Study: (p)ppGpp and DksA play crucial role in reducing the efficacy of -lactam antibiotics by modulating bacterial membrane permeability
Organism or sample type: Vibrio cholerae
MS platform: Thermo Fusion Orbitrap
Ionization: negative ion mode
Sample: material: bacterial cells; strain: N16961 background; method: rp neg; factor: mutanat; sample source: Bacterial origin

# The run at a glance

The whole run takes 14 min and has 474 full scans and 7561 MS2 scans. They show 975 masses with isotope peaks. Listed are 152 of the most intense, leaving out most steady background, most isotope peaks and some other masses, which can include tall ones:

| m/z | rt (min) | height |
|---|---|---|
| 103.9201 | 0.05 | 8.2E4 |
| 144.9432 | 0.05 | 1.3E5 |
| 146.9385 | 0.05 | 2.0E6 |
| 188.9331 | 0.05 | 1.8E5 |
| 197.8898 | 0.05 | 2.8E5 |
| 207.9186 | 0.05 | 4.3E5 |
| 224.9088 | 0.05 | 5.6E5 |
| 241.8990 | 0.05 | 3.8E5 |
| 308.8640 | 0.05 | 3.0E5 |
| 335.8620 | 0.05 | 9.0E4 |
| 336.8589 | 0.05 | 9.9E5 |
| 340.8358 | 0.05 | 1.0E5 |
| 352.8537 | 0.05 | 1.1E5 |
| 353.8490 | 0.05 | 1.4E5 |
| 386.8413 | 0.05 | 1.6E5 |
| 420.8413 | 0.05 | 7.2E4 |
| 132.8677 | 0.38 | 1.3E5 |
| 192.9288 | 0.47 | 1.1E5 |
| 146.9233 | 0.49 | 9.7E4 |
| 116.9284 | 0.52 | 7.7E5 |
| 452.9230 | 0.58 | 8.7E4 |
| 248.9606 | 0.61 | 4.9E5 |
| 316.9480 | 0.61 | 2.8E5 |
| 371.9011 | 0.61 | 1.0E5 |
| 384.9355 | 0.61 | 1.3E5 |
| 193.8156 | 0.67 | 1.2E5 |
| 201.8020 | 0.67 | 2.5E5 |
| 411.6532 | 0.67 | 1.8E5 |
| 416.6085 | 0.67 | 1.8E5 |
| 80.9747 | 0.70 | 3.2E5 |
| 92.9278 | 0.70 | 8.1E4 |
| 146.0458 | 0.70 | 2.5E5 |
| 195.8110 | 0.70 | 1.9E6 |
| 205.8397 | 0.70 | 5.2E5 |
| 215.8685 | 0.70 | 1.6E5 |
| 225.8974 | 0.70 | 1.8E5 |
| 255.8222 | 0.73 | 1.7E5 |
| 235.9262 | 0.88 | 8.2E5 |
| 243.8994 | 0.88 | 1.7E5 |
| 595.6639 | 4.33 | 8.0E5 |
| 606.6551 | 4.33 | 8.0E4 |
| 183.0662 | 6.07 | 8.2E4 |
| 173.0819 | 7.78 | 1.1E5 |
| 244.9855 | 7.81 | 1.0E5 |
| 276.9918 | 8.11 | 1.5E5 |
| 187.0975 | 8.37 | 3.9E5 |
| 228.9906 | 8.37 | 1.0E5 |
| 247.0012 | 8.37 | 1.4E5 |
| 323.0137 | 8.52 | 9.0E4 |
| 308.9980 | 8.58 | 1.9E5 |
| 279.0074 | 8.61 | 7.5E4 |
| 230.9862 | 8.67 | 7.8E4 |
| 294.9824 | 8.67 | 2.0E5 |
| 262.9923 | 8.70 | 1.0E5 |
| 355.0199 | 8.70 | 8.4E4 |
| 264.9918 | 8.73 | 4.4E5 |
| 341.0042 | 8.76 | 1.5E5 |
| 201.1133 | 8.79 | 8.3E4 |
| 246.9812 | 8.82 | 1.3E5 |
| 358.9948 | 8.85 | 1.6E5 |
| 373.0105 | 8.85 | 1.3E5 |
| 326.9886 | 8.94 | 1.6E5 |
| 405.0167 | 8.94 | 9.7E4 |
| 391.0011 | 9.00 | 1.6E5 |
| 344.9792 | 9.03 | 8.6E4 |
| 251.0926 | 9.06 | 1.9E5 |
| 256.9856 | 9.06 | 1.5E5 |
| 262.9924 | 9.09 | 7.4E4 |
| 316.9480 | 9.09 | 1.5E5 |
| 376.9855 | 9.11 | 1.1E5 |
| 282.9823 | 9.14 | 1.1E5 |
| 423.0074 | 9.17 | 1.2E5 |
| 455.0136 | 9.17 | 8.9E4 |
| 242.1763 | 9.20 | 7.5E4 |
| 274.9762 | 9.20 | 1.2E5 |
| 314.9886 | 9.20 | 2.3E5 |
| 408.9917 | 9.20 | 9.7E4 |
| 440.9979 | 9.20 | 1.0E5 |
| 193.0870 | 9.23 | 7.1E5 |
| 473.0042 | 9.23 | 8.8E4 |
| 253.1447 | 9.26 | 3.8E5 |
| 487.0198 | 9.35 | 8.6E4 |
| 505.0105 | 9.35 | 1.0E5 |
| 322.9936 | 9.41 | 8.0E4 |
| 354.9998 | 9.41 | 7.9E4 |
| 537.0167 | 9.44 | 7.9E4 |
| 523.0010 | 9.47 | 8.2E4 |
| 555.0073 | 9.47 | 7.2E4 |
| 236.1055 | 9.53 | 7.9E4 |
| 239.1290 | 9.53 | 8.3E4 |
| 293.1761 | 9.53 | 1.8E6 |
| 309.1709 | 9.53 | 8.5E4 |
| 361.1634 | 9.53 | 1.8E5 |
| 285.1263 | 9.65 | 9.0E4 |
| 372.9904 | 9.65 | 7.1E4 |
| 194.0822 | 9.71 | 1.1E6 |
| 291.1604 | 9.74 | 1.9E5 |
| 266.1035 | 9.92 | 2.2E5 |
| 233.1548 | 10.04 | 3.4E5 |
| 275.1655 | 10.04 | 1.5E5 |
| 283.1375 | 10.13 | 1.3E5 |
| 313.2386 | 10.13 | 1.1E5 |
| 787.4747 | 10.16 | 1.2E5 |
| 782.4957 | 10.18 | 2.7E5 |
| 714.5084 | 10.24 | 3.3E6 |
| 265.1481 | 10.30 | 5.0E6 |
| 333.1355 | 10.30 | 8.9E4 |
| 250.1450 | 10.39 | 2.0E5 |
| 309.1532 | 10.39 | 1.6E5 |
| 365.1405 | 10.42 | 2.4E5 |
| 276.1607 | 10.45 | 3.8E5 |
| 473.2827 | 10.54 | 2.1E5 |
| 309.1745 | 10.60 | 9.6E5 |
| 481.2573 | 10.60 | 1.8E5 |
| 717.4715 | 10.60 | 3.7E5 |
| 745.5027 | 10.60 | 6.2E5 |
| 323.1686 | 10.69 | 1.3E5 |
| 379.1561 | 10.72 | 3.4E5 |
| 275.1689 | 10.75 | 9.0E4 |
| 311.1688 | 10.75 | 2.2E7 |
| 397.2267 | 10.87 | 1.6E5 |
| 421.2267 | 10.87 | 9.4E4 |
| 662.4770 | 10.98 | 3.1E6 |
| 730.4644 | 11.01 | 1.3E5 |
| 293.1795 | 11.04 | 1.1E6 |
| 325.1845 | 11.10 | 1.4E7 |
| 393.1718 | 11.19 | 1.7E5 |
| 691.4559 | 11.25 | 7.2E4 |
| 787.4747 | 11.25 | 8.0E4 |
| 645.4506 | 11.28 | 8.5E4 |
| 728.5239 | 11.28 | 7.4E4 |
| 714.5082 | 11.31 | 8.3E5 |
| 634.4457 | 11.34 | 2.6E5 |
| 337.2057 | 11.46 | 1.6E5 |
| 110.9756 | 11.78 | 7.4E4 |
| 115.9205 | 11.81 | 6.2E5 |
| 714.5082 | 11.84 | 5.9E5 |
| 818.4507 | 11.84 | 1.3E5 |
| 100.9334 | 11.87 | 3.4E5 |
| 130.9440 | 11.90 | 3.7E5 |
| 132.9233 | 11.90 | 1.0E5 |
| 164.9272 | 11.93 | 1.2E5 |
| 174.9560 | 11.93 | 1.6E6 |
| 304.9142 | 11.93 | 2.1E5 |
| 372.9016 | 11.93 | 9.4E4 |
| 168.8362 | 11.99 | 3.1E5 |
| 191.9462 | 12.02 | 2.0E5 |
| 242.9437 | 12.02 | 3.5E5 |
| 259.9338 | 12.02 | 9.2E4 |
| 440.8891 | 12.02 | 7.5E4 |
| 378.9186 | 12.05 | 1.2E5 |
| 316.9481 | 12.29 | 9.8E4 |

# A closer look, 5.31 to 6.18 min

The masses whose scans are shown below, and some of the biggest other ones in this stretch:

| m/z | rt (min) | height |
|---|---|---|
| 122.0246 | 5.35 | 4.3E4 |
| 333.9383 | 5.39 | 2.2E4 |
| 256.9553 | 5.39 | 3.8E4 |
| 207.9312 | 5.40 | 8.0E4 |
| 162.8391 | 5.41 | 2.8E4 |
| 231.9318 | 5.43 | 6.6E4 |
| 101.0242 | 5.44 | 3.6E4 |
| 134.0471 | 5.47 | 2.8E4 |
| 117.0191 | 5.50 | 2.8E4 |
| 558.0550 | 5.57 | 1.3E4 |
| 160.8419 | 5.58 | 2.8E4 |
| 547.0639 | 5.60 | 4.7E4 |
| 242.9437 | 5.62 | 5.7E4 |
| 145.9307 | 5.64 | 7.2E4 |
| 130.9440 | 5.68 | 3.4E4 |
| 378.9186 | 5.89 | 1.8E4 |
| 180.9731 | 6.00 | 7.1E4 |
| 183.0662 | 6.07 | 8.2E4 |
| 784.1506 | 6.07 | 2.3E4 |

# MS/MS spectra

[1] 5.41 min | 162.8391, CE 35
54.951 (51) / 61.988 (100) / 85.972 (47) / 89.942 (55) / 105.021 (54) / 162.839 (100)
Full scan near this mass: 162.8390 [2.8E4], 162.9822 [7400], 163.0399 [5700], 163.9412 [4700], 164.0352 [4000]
Reads as inorganic or metal-containing ion.

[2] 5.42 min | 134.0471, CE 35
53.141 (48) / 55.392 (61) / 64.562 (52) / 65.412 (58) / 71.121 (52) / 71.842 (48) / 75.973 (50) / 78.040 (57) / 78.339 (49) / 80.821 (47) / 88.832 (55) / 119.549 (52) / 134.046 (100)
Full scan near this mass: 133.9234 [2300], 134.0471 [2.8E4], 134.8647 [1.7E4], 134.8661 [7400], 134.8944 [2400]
Ion formula probably C5H4N5-. This scan alone may not settle the call. Some main peaks are unassigned, so the spectrum may be mixed.

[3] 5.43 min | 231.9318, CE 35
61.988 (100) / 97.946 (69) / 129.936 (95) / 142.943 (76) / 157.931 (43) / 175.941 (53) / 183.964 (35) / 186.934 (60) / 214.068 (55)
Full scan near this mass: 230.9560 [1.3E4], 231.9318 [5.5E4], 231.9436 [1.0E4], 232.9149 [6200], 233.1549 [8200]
Reads as inorganic or metal-containing ion.

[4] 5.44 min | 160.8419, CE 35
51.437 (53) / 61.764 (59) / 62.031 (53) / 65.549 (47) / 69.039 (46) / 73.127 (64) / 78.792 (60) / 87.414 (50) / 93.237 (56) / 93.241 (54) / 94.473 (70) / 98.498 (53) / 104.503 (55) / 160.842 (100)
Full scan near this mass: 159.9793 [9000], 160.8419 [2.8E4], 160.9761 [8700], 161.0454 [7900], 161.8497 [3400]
Reads as inorganic or metal-containing ion. This scan alone may not settle the call.

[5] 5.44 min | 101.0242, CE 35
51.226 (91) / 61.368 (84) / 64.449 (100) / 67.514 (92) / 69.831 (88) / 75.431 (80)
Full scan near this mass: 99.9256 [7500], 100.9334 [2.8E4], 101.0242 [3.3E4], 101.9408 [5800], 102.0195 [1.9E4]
Ion formula probably C4H5O3-. May be an in-source fragment. Some main peaks are unassigned, so the spectrum may be mixed.

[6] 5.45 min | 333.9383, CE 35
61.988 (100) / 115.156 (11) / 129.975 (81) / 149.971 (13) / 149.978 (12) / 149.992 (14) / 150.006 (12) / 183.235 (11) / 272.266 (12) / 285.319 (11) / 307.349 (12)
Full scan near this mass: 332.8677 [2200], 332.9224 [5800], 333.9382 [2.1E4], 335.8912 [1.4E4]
Likely salt cluster ion: C4NO7F6Na2-.

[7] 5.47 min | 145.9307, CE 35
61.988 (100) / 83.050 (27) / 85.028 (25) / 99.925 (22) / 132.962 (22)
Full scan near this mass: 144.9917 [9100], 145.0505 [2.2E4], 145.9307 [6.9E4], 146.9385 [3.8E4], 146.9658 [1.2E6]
Reads as inorganic or metal-containing ion.

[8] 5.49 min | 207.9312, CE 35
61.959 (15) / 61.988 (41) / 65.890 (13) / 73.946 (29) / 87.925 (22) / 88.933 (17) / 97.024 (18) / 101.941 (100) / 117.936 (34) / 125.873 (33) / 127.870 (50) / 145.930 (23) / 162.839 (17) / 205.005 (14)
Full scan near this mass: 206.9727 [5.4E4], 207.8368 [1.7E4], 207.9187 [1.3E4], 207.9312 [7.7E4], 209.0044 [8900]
Reads as inorganic or metal-containing ion.

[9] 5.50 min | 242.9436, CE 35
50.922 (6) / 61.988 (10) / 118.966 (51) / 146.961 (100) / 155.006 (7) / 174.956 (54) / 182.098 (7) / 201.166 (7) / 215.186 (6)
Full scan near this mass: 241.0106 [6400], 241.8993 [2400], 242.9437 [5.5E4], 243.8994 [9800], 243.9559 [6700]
Reads as inorganic or metal-containing ion. This scan alone may not settle the call.

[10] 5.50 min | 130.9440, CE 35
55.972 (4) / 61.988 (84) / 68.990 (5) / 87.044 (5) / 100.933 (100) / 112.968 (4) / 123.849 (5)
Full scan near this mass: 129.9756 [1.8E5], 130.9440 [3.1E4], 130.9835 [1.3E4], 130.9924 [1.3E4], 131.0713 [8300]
Reads as inorganic or metal-containing ion. The spectrum may be mixed.

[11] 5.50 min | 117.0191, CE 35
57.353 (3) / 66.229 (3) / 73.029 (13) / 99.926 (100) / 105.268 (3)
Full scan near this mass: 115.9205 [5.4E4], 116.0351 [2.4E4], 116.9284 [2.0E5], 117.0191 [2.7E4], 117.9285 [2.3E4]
Ion formula C4H5O4-; adduct and structure open. Some main peaks are unassigned, so the spectrum may be mixed. The spectrum may be mixed.

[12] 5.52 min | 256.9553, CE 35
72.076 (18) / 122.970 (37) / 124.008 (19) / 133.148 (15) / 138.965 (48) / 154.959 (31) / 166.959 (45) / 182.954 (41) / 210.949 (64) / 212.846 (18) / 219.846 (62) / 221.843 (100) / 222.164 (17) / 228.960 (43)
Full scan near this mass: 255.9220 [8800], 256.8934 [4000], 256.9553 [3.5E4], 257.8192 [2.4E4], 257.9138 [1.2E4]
Reads as inorganic or metal-containing ion.

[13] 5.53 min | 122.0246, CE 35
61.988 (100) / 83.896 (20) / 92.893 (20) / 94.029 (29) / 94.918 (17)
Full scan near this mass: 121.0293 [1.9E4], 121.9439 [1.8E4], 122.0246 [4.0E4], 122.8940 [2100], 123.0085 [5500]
Ion formula probably C6H4NO2-. This scan alone may not settle the call. Some main peaks are unassigned, so the spectrum may be mixed.

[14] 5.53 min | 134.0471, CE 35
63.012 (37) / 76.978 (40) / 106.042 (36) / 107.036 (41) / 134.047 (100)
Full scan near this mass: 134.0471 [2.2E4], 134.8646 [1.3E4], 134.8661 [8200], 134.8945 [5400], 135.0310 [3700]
Ion C5H4N5-, likely [M-H]- of C5H5N5; structure open.
Possible structures for C5H5N5 [M-H]- (probability):
  Adenine, Nc1nc[nH]c2ncnc1-2 41%
  1H-Pyrazolo[3,4-d]pyrimidin-4-amine, Nc1ncnc2[nH]ncc12 12%
  6H-triazolo[5,1-d][1,2,5]triazepine, C1=Cn2nncc2C=NN1 4%
  something else 43%
Peaks:
  107.036: C4H3N4- (HCN lost)
  134.047: C5H4N5- precursor

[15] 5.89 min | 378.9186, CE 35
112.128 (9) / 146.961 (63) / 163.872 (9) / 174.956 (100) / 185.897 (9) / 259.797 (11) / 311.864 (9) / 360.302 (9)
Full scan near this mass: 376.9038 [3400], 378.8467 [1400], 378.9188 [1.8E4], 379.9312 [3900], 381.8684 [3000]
Reads as inorganic or metal-containing ion.

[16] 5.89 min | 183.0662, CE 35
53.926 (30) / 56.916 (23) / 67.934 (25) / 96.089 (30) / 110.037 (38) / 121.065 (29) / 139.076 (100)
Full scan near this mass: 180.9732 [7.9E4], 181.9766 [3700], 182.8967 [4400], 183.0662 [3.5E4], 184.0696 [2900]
Ion C9H11O4-, likely [M-H]- of C9H12O4; structure open.
Peaks:
  110.037: C6H6O2-•
  121.065: C8H9O- (CH2O3 lost)
  139.076: C8H11O2- (CO2 lost)

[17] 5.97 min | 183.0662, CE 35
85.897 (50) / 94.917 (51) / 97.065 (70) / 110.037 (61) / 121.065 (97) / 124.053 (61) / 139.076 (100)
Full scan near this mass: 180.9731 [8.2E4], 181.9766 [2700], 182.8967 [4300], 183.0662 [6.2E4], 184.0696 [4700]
Ion C9H11O4-, likely [M-H]- of C9H12O4; structure open.
Peaks:
  97.065: C6H9O- (C3H2O3 lost)
  110.037: C6H6O2-•
  121.065: C8H9O- (CH2O3 lost)
  124.053: C7H8O2-•
  139.076: C8H11O2- (CO2 lost)

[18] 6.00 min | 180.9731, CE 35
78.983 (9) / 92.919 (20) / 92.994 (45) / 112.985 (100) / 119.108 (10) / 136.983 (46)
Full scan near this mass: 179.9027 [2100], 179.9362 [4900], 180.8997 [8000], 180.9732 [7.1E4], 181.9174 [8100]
Ion formula C3HF3NaO4-; adduct and structure open. This ion alone may not settle the call.
Peaks:
  78.983: CFO3- (C2HF2NaO lost)
  112.985: C2F3O2- (CHNaO2 lost)
  136.983: C2HF3NaO2- (CO2 lost)

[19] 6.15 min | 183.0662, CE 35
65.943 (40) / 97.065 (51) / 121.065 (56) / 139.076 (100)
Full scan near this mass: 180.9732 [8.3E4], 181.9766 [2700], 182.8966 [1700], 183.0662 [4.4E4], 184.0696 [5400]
Ion C9H11O4-, likely [M-H]- of C9H12O4; structure open.
Peaks:
  97.065: C6H9O- (C3H2O3 lost)
  121.065: C8H9O- (CH2O3 lost)
  139.076: C8H11O2- (CO2 lost)

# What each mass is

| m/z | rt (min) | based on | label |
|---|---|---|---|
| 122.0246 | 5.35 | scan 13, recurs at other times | tentatively C6H4NO2- (the spectrum may be mixed) (perhaps background, or a peak's tail) |
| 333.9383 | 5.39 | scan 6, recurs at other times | probably a salt cluster ion (perhaps background, or a peak's tail) |
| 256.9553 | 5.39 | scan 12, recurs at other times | probably an inorganic or metal-containing ion (perhaps background, or a peak's tail) |
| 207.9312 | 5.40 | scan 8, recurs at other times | probably an inorganic or metal-containing ion (perhaps background, or a peak's tail) |
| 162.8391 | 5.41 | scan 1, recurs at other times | probably an inorganic or metal-containing ion (perhaps background, or a peak's tail) |
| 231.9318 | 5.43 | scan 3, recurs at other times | probably an inorganic or metal-containing ion (perhaps background, or a peak's tail) |
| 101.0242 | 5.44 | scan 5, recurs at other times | tentatively C4H5O3- (the spectrum may be mixed) (perhaps background, or a peak's tail) |
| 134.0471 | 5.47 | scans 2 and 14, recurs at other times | probably C5H5N5 [M-H]- (perhaps background, or a peak's tail) |
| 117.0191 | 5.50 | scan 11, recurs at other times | probably C4H5O4- (the spectrum may be mixed) (perhaps background, or a peak's tail) |
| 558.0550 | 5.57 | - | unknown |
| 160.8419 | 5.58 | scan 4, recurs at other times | probably an inorganic or metal-containing ion (perhaps background, or a peak's tail) |
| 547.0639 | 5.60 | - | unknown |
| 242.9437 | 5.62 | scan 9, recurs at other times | probably an inorganic or metal-containing ion (perhaps background, or a peak's tail) |
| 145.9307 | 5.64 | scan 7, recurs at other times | probably an inorganic or metal-containing ion (perhaps background, or a peak's tail) |
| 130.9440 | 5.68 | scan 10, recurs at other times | probably an inorganic or metal-containing ion (perhaps background, or a peak's tail) |
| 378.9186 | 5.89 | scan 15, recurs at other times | probably an inorganic or metal-containing ion (perhaps background, or a peak's tail) |
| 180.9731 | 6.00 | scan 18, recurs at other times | probably C3HF3NaO4- (perhaps background, or a peak's tail) |
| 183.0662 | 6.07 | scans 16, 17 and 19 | probably C9H12O4 [M-H]- |
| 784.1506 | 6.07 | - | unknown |